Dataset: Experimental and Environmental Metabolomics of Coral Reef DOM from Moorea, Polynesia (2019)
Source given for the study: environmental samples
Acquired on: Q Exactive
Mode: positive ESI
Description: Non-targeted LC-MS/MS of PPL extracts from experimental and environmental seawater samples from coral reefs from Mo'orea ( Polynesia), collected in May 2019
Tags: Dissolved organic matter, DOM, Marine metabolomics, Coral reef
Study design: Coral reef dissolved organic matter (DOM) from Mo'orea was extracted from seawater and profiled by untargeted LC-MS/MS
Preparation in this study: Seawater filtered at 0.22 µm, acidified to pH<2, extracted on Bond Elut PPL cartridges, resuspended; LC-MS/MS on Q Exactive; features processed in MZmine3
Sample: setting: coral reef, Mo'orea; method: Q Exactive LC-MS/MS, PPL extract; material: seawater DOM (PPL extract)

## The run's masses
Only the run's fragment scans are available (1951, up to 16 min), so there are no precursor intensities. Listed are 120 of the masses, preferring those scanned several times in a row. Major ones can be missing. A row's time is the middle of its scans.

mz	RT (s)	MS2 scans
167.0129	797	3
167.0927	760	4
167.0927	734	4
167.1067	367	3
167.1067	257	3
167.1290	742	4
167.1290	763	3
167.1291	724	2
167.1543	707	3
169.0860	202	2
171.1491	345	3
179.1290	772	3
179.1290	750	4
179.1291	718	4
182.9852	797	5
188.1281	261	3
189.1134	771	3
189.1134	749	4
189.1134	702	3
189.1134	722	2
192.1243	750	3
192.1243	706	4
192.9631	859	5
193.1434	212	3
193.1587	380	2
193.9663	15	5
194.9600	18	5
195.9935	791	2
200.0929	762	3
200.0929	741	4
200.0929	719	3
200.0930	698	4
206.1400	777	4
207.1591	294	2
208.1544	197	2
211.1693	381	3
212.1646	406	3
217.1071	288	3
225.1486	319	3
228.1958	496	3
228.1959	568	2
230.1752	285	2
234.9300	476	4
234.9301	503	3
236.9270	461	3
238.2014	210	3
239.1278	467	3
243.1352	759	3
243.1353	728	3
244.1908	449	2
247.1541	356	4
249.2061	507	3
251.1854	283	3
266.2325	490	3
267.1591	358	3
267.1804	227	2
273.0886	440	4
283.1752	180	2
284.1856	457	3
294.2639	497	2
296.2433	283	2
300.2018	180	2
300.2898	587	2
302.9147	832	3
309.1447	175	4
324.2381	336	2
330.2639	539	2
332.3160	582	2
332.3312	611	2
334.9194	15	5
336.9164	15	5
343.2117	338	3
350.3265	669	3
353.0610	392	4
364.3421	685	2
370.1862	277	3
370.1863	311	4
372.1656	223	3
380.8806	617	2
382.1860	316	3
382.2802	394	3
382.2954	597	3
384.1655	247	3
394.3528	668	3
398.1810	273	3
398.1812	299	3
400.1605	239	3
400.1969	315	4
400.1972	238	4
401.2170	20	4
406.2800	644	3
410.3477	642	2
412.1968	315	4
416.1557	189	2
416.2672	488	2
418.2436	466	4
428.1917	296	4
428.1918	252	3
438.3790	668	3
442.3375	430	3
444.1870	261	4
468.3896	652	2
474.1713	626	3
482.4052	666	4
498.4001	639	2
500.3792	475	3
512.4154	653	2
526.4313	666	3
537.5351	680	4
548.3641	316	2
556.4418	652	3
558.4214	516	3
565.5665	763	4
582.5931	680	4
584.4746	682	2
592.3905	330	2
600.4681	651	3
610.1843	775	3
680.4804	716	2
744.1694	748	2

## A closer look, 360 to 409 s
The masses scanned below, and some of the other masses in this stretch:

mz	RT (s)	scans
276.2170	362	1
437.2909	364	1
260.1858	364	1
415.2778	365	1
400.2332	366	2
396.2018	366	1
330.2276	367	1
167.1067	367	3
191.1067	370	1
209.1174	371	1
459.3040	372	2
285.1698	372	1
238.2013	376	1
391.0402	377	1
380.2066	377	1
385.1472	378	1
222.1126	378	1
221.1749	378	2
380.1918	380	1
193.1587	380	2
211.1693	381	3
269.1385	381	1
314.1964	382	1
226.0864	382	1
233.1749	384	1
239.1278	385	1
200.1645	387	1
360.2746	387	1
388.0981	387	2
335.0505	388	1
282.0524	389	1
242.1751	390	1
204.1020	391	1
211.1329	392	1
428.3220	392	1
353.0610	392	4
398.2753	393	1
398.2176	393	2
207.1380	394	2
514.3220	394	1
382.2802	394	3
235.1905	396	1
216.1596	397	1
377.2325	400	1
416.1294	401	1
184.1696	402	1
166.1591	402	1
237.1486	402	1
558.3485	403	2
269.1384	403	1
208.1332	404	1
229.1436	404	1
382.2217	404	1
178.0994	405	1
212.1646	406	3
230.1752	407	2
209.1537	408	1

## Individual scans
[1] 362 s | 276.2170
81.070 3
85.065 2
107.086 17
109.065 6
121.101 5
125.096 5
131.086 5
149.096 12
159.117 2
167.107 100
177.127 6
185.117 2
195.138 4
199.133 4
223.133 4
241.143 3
Best ion formula, uncertain: C14H30NO4+. Some main peaks are unassigned, so the spectrum may be mixed.

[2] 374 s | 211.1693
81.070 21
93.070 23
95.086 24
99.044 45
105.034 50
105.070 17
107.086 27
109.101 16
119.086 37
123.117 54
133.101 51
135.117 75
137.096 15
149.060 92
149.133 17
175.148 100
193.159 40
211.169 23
Ion C13H23O2+, likely [M+H]+ of C13H22O2; structure open. (p = 0.87).
Peaks: m/z 81.070 C6H9+; m/z 93.070 C7H9+; m/z 95.086 C7H11+; m/z 99.044 C5H7O2+; m/z 105.070 C8H9+; m/z 107.086 C8H11+; m/z 109.101 C8H13+; m/z 123.117 C9H15+ loss of C4H8O2; m/z 133.101 C10H13+; m/z 135.117 C10H15+ loss of C3H8O2; m/z 137.096 C9H13O+ loss of C4H10O; m/z 149.133 C11H17+ loss of C2H6O2; m/z 175.148 C13H19+ loss of 2 H2O; m/z 193.159 C13H21O+ loss of H2O; m/z 211.169 C13H23O2+ (precursor)

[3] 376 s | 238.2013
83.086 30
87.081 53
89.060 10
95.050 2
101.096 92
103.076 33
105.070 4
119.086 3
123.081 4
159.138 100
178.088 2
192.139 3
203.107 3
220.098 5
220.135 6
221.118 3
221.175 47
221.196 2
Ion C11H28NO4+, likely [M+NH4]+ of C11H24O4; structure open. (p = 0.99). Likely class: Organooxygen compounds.
Peaks: m/z 83.086 C6H11+; m/z 87.081 C5H11O+; m/z 89.060 C4H9O2+; m/z 101.096 C6H13O+; m/z 103.076 C5H11O2+; m/z 105.070 C8H9+; m/z 159.138 C9H19O2+; m/z 221.175 C11H25O4+ loss of NH3

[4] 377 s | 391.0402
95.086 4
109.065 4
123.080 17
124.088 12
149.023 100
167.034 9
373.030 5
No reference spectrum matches. Ranked ion formulas (unconfirmed): C12H17NaO11P+, score 0.72; C19H16ClO5S+, score 0.13. If right, neutral C12H17O11P, [M+Na]+. Under C12H17NaO11P+: fragment formulas: 373.030 C12H15NaO10P+, 167.034 C8H7O4+, 149.023 C8H5O3+, 123.080 C8H11O+, 109.065 C7H9O+.

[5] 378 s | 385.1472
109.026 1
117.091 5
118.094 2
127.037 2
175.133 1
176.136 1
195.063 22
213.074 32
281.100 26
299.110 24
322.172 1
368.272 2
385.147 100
[M+Na]+ of C16H26O9, probably CC(O)CC(=O)OC(C)CC(=O)OC(C)CC(=O)OC(C)CC(=O)O. (p = 0.78). Likely class: Carboxylic acids and derivatives.
Peaks: m/z 117.091 C6H13O2+; m/z 127.037 C4H8NaO3+; m/z 175.133 C9H19O3+; m/z 195.063 C8H12NaO4+; m/z 213.074 C8H14NaO5+; m/z 281.100 C12H18NaO6+; m/z 299.110 C12H20NaO7+ loss of C4H6O2; m/z 385.147 C16H26NaO9+ (precursor)
Possible structures for C16H26O9 [M+Na]+ (probability): CC(O)CC(=O)OC(C)CC(=O)OC(C)CC(=O)OC(C)CC(=O)O (78%); not listed (22%)

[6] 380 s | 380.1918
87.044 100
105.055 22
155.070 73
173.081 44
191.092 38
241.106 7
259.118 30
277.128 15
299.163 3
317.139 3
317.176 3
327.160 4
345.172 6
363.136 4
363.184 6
Appears at about the same time as scan 5, and together they fit one molecule, C16H26O9, as [M+Na]+ there and [M+NH4]+ here. [M+NH4]+ of C16H26O9, probably CC(O)CC(=O)OC(C)CC(=O)OC(C)CC(=O)OC(C)CC(=O)O. (p = 0.71). Likely class: Carboxylic acids and derivatives.
Peaks: m/z 87.044 C4H7O2+; m/z 105.055 C4H9O3+; m/z 155.070 C8H11O3+; m/z 173.081 C8H13O4+; m/z 191.092 C8H15O5+; m/z 259.118 C12H19O6+; m/z 277.128 C12H21O7+
Possible structures for C16H26O9 [M+NH4]+ (probability): CC(O)CC(=O)OC(C)CC(=O)OC(C)CC(=O)OC(C)CC(=O)O (71%); not listed (29%)

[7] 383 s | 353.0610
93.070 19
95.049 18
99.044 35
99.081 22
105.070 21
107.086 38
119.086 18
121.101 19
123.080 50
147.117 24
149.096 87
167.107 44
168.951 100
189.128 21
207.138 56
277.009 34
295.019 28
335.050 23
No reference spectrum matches. No formula scored well. Mass differences fit H2O to 335.050. Low-mass fragments fit 149.096 C10H13O+, 147.117 C11H15+, 123.080 C8H11O+, 121.101 C9H13+, 119.086 C9H11+, 107.086 C8H11+, 105.070 C8H9+, 99.081 C6H11O+, 99.044 C5H7O2+, 95.049 C6H7O+, 93.070 C7H9+.

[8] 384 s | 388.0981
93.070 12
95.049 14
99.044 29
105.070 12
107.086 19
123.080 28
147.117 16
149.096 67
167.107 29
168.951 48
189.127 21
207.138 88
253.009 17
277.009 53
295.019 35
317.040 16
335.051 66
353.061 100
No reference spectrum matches. Ranked ion formulas (unconfirmed): C10H24NNaO11P+, score 0.15. Mass differences fit H2O + NH3 to 353.061. Low-mass fragments fit 167.107 C10H15O2+, 149.096 C10H13O+, 147.117 C11H15+, 123.080 C8H11O+, 107.086 C8H11+, 105.070 C8H9+, 99.044 C5H7O2+, 95.049 C6H7O+, 93.070 C7H9+.

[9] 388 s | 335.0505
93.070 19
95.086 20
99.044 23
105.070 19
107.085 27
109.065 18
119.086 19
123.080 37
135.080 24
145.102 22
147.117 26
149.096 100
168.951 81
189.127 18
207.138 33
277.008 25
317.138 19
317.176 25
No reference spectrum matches. Ranked ion formulas (unconfirmed): C17H16ClO3S+, score 0.22. Low-mass fragments fit 123.080 C8H11O+, 119.086 C9H11+, 109.065 C7H9O+, 107.085 C8H11+, 105.070 C8H9+, 99.044 C5H7O2+, 95.086 C7H11+, 93.070 C7H9+.

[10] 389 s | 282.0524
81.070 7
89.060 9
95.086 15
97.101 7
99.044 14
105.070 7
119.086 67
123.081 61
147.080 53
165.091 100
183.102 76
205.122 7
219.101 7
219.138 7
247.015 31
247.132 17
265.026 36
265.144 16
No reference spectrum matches. No formula scored well. Mass differences fit NH3 to 265.026, H2O + NH3 to 247.015. Low-mass fragments fit 123.081 C8H11O+, 119.086 C9H11+, 105.070 C8H9+, 99.044 C5H7O2+, 95.086 C7H11+, 89.060 C4H9O2+, 81.070 C6H9+.

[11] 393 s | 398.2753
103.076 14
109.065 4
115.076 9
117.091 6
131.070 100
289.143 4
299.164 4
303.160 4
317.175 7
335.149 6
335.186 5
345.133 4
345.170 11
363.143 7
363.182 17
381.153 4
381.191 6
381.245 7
Ion C18H40NO8+, likely [M+NH4]+ of C18H36O8; structure open. This scan alone may not settle the call. (p = 0.88).
Peaks: m/z 103.076 C5H11O2+; m/z 109.065 C7H9O+; m/z 115.076 C6H11O2+; m/z 117.091 C6H13O2+; m/z 131.070 C6H11O3+

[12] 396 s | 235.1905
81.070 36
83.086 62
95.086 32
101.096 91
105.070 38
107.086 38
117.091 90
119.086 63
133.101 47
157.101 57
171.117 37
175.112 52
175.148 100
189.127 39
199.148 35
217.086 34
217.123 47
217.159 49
The ion is C12H27O4+. This scan alone may not settle the call.

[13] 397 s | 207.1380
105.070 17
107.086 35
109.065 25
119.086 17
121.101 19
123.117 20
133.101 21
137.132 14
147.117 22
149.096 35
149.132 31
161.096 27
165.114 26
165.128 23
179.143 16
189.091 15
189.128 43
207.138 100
The ion is C13H19O2+. (p = 1.00).
Peaks: m/z 105.070 C8H9+; m/z 107.086 C8H11+; m/z 109.065 C7H9O+ loss of C6H10O; m/z 119.086 C9H11+ loss of C4H8O2; m/z 121.101 C9H13+ loss of C4H6O2; m/z 123.117 C9H15+ loss of C4H4O2; m/z 133.101 C10H13+ loss of C3H6O2; m/z 137.132 C10H17+ loss of C3H2O2; m/z 147.117 C11H15+ loss of C2H4O2; m/z 149.096 C10H13O+ loss of C3H6O; m/z 149.132 C11H17+ loss of C2H2O2; m/z 161.096 C11H13O+ loss of C2H6O; m/z 165.128 C11H17O+ loss of C2H2O; m/z 179.143 C12H19O+ loss of CO; m/z 189.128 C13H17O+ loss of H2O; m/z 207.138 C13H19O2+ (precursor)

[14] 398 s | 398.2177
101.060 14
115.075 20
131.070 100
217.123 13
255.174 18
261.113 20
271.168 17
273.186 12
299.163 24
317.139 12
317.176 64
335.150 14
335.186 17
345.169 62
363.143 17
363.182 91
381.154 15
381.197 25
Ion C20H32NO7+, likely [M+NH4]+ of C20H28O7; structure open.

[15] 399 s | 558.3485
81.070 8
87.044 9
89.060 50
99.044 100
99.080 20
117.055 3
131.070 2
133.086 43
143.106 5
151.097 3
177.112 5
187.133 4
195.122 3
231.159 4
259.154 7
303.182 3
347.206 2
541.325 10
Ion C25H52NO12+, likely [M+NH4]+ of C25H48O12; structure open. (p = 0.99).
Peaks: m/z 81.070 C6H9+; m/z 87.044 C4H7O2+; m/z 89.060 C4H9O2+; m/z 99.044 C5H7O2+; m/z 99.080 C6H11O+; m/z 133.086 C6H13O3+; m/z 143.106 C8H15O2+; m/z 177.112 C8H17O4+; m/z 259.154 C13H23O5+

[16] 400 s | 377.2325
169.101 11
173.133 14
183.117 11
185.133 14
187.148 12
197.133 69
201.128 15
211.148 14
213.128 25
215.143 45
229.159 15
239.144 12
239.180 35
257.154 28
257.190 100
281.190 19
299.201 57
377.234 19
The ion is C22H33O5+. (p = 1.00).
Peaks: m/z 169.101 C13H13+; m/z 173.133 C13H17+; m/z 183.117 C14H15+; m/z 185.133 C14H17+; m/z 187.148 C14H19+; m/z 197.133 C15H17+; m/z 201.128 C14H17O+; m/z 211.148 C16H19+; m/z 213.128 C15H17O+; m/z 215.143 C15H19O+; m/z 229.159 C16H21O+; m/z 239.180 C18H23+; m/z 257.154 C17H21O2+; m/z 257.190 C18H25O+; m/z 281.190 C20H25O+; m/z 299.201 C20H27O2+ loss of C2H6O3; m/z 377.234 C22H33O5+ (precursor)

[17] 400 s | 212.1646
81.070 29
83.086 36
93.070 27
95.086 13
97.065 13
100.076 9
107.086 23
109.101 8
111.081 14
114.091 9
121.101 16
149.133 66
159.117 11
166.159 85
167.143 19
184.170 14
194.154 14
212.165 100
The ion is C12H22NO2+. (p = 1.00).
Peaks: m/z 81.070 C6H9+; m/z 83.086 C6H11+; m/z 93.070 C7H9+; m/z 95.086 C7H11+; m/z 97.065 C6H9O+; m/z 100.076 C5H10NO+; m/z 107.086 C8H11+; m/z 109.101 C8H13+; m/z 111.081 C7H11O+; m/z 114.091 C6H12NO+ loss of C6H10O; m/z 121.101 C9H13+ loss of C3H9NO2; m/z 149.133 C11H17+ loss of CH5NO2; m/z 159.117 C12H15+ loss of 2 H2O + NH3; m/z 166.159 C11H20N+ loss of CH2O2; m/z 167.143 C11H19O+ loss of CH3NO; m/z 184.170 C11H22NO+ loss of CO; m/z 194.154 C12H20NO+ loss of H2O; m/z 212.165 C12H22NO2+ (precursor)

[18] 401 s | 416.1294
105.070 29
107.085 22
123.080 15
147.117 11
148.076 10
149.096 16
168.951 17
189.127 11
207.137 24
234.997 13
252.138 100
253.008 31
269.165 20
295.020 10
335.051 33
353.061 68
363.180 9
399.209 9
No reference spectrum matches. No formula scored well. Low-mass fragments fit 149.096 C10H13O+, 147.117 C11H15+, 123.080 C8H11O+, 107.085 C8H11+, 105.070 C8H9+.

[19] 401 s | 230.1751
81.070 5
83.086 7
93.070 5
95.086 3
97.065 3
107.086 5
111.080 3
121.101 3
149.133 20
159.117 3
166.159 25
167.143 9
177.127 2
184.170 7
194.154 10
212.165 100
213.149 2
Ion C12H24NO3+, likely [M+H]+ of C12H23NO3; structure open. (p = 0.98). Likely class: Fatty Acyls.
Peaks: m/z 81.070 C6H9+; m/z 83.086 C6H11+; m/z 93.070 C7H9+; m/z 107.086 C8H11+; m/z 149.133 C11H17+; m/z 166.159 C11H20N+ loss of CH2O2 + H2O; m/z 167.143 C11H19O+ loss of CH5NO2; m/z 184.170 C11H22NO+ loss of CH2O2; m/z 194.154 C12H20NO+ loss of 2 H2O; m/z 212.165 C12H22NO2+ loss of H2O
Possible structures for C12H23NO3 [M+H]+ (probability): 12-amino-12-oxododecanoic acid, NC(=O)CCCCCCCCCCC(=O)O (in silico) (21%); not listed (79%)

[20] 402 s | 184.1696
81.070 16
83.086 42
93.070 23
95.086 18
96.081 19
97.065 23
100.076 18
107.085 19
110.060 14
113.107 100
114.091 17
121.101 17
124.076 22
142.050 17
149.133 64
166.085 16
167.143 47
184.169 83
The ion is C11H22NO+. (p = 1.00).
Peaks: m/z 81.070 C6H9+; m/z 83.086 C6H11+; m/z 93.070 C7H9+; m/z 95.086 C7H11+ loss of C4H11NO; m/z 96.081 C6H10N+ loss of C5H12O; m/z 97.065 C6H9O+ loss of C5H13N; m/z 100.076 C5H10NO+ loss of C6H12; m/z 107.085 C8H11+; m/z 114.091 C6H12NO+ loss of C5H10; m/z 121.101 C9H13+; m/z 149.133 C11H17+ loss of H2O + NH3; m/z 167.143 C11H19O+ loss of NH3; m/z 184.169 C11H22NO+ (precursor)
Possible structures for C11H23NO2 [M+H-H2O]+ (probability): 3-hydroxyundecanamide, CCCCCCCCC(O)CC(N)=O (5%); not listed (95%)

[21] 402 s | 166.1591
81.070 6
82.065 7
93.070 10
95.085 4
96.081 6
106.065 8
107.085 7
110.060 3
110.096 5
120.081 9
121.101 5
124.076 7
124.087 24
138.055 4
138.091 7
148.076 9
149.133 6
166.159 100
The ion is C11H20N+. May be an in-source fragment.

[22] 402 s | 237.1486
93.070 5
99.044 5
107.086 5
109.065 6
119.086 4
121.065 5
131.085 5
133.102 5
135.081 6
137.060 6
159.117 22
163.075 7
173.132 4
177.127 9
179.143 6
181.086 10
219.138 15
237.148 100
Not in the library, but it fragments like parthenolide (C=C1C(=O)OC2C1CCC(C)=CCCC1(C)OC21) offset by -12.0000 = -C. Formula C14H20O3, [M+H]+. Treat the relationship as a lead only.
Peaks: m/z 93.070 C7H9+; m/z 107.086 C8H11+; m/z 109.065 C7H9O+; m/z 119.086 C9H11+; m/z 121.065 C8H9O+; m/z 131.085 C10H11+; m/z 133.102 C10H13+; m/z 135.081 C9H11O+; m/z 137.060 C8H9O2+; m/z 159.117 C12H15+ loss of C2H6O3; m/z 163.075 C10H11O2+ loss of C4H10O; m/z 173.132 C13H17+ loss of CH2O2 + H2O; m/z 177.127 C12H17O+ loss of C2H4O2; m/z 219.138 C14H19O2+ loss of H2O; m/z 237.148 C14H21O3+ (precursor)

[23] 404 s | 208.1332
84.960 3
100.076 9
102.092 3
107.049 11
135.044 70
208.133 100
The ion is C12H18NO2+. (p = 0.99).
Peaks: m/z 100.076 C5H10NO+; m/z 107.049 C7H7O+; m/z 135.044 C8H7O2+ loss of C4H11N; m/z 208.133 C12H18NO2+ (precursor)

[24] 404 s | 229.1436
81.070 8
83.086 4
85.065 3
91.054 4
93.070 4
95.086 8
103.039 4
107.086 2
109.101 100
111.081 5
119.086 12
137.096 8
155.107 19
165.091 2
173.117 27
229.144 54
Ion C12H21O4+, likely [M+H]+ of C12H20O4; structure open. (p = 0.92).
Peaks: m/z 81.070 C6H9+; m/z 83.086 C6H11+; m/z 91.054 C7H7+; m/z 93.070 C7H9+; m/z 95.086 C7H11+; m/z 103.039 C4H7O3+; m/z 109.101 C8H13+; m/z 111.081 C7H11O+; m/z 119.086 C9H11+; m/z 137.096 C9H13O+ loss of C3H8O3; m/z 155.107 C9H15O2+ loss of C3H6O2; m/z 173.117 C9H17O3+ loss of C3H4O; m/z 229.144 C12H21O4+ (precursor)

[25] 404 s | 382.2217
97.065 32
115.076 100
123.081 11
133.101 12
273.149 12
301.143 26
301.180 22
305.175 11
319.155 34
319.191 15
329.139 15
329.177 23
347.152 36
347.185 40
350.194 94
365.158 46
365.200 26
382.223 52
Ion C20H32NO6+, likely [M+NH4]+ of C20H28O6; structure open. This scan alone may not settle the call. (p = 0.88).
Peaks: m/z 97.065 C6H9O+; m/z 115.076 C6H11O2+; m/z 123.081 C8H11O+; m/z 133.101 C10H13+; m/z 273.149 C17H21O3+; m/z 301.143 C18H21O4+; m/z 301.180 C19H25O3+; m/z 305.175 C18H25O4+ loss of C2H7NO2; m/z 319.155 C18H23O5+; m/z 319.191 C19H27O4+ loss of CH5NO2; m/z 347.185 C20H27O5+ loss of H2O + NH3; m/z 382.223 C20H32NO6+ (precursor)

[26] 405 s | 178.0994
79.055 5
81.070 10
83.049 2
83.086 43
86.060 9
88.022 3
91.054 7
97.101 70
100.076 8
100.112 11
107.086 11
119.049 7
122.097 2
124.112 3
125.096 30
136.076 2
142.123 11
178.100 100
[M+H]+ of C8H16ClNO; best candidate, uncertain: 8-chlorooctanamide, NC(=O)CCCCCCCCl. (p = 0.64). Likely class: Fatty Acyls.
Peaks: m/z 79.055 C6H7+; m/z 81.070 C6H9+; m/z 83.086 C6H11+ loss of C2H6ClNO; m/z 86.060 C4H8NO+ loss of C4H9Cl; m/z 97.101 C7H13+ loss of CH4ClNO; m/z 100.076 C5H10NO+ loss of C3H7Cl; m/z 100.112 C6H14N+ loss of C2H3ClO; m/z 124.112 C8H14N+; m/z 142.123 C8H16NO+ loss of HCl; m/z 178.100 C8H17ClNO+ (precursor)
Possible structures for C8H16ClNO [M+H]+ (probability): 8-chlorooctanamide, NC(=O)CCCCCCCCl (64%); not listed (36%)

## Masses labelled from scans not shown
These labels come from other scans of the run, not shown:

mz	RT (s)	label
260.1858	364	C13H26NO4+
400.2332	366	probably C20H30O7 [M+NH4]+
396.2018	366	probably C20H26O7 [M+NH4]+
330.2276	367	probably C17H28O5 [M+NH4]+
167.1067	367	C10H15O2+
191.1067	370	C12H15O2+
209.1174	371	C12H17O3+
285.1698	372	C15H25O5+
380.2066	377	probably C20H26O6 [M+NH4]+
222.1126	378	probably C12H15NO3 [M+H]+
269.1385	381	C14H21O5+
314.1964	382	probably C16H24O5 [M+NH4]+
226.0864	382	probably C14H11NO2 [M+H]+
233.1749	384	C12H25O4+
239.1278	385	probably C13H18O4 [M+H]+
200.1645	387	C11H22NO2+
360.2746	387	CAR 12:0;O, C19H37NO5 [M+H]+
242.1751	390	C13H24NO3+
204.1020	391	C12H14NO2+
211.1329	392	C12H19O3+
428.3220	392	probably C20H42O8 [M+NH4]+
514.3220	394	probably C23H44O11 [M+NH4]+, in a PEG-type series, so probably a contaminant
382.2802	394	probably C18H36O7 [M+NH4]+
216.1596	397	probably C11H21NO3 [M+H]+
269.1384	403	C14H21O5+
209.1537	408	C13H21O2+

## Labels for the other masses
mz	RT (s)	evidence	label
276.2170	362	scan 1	tentatively C14H30NO4+ (the spectrum may be mixed)
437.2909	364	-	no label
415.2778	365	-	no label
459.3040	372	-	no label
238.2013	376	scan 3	probably C11H24O4 [M+NH4]+
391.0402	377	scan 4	no label
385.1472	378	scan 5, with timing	probably [M+Na]+ of the molecule that gives 380.1918 (C16H26O9)
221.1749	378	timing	probably [M+H]+ of the molecule that gives 238.2013 (C11H24O4)
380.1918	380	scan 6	likely CC(O)CC(=O)OC(C)CC(=O)OC(C)CC(=O)OC(C)CC(=O)O, C16H26O9 [M+NH4]+
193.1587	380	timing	probably [M+H-H2O]+ of the molecule that gives 211.1693 (C13H22O2)
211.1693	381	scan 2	probably C13H22O2 [M+H]+
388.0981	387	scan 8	no label
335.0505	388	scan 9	no label
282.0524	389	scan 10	no label
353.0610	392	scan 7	no label
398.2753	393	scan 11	probably C18H36O8 [M+NH4]+
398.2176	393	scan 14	probably C20H28O7 [M+NH4]+
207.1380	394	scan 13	C13H19O2+
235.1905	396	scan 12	probably C12H27O4+
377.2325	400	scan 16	C22H33O5+
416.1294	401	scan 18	no label
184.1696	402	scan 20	C11H22NO+
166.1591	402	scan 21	probably C11H20N+
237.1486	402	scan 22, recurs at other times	probably C14H20O3 [M+H]+ (perhaps background, or a peak's tail)
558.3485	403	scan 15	probably C25H48O12 [M+NH4]+, in a PEG-type series, so probably a contaminant
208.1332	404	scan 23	C12H18NO2+
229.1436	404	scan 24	probably C12H20O4 [M+H]+
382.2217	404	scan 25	probably C20H28O6 [M+NH4]+
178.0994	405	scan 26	tentatively 8-chlorooctanamide, C8H16ClNO [M+H]+
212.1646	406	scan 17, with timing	probably [M+H-H2O]+ of the molecule that gives 230.1752 (C12H23NO3)
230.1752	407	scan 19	probably C12H23NO3 [M+H]+

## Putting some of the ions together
- At 376 s, 2 masses probably come from one molecule, C11H24O4: 238.2013 [M+NH4]+ and 221.1749 [M+H]+.
- At 380 s, 2 masses probably come from one molecule, likely CC(O)CC(=O)OC(C)CC(=O)OC(C)CC(=O)OC(C)CC(=O)O (C16H26O9): 380.1918 [M+NH4]+ and 385.1472 [M+Na]+.
- At 381 s, 2 masses probably come from one molecule, C13H22O2: 211.1693 [M+H]+ and 193.1587 [M+H-H2O]+.
- At 407 s, 2 masses probably come from one molecule, C12H23NO3: 230.1752 [M+H]+ and 212.1646 [M+H-H2O]+.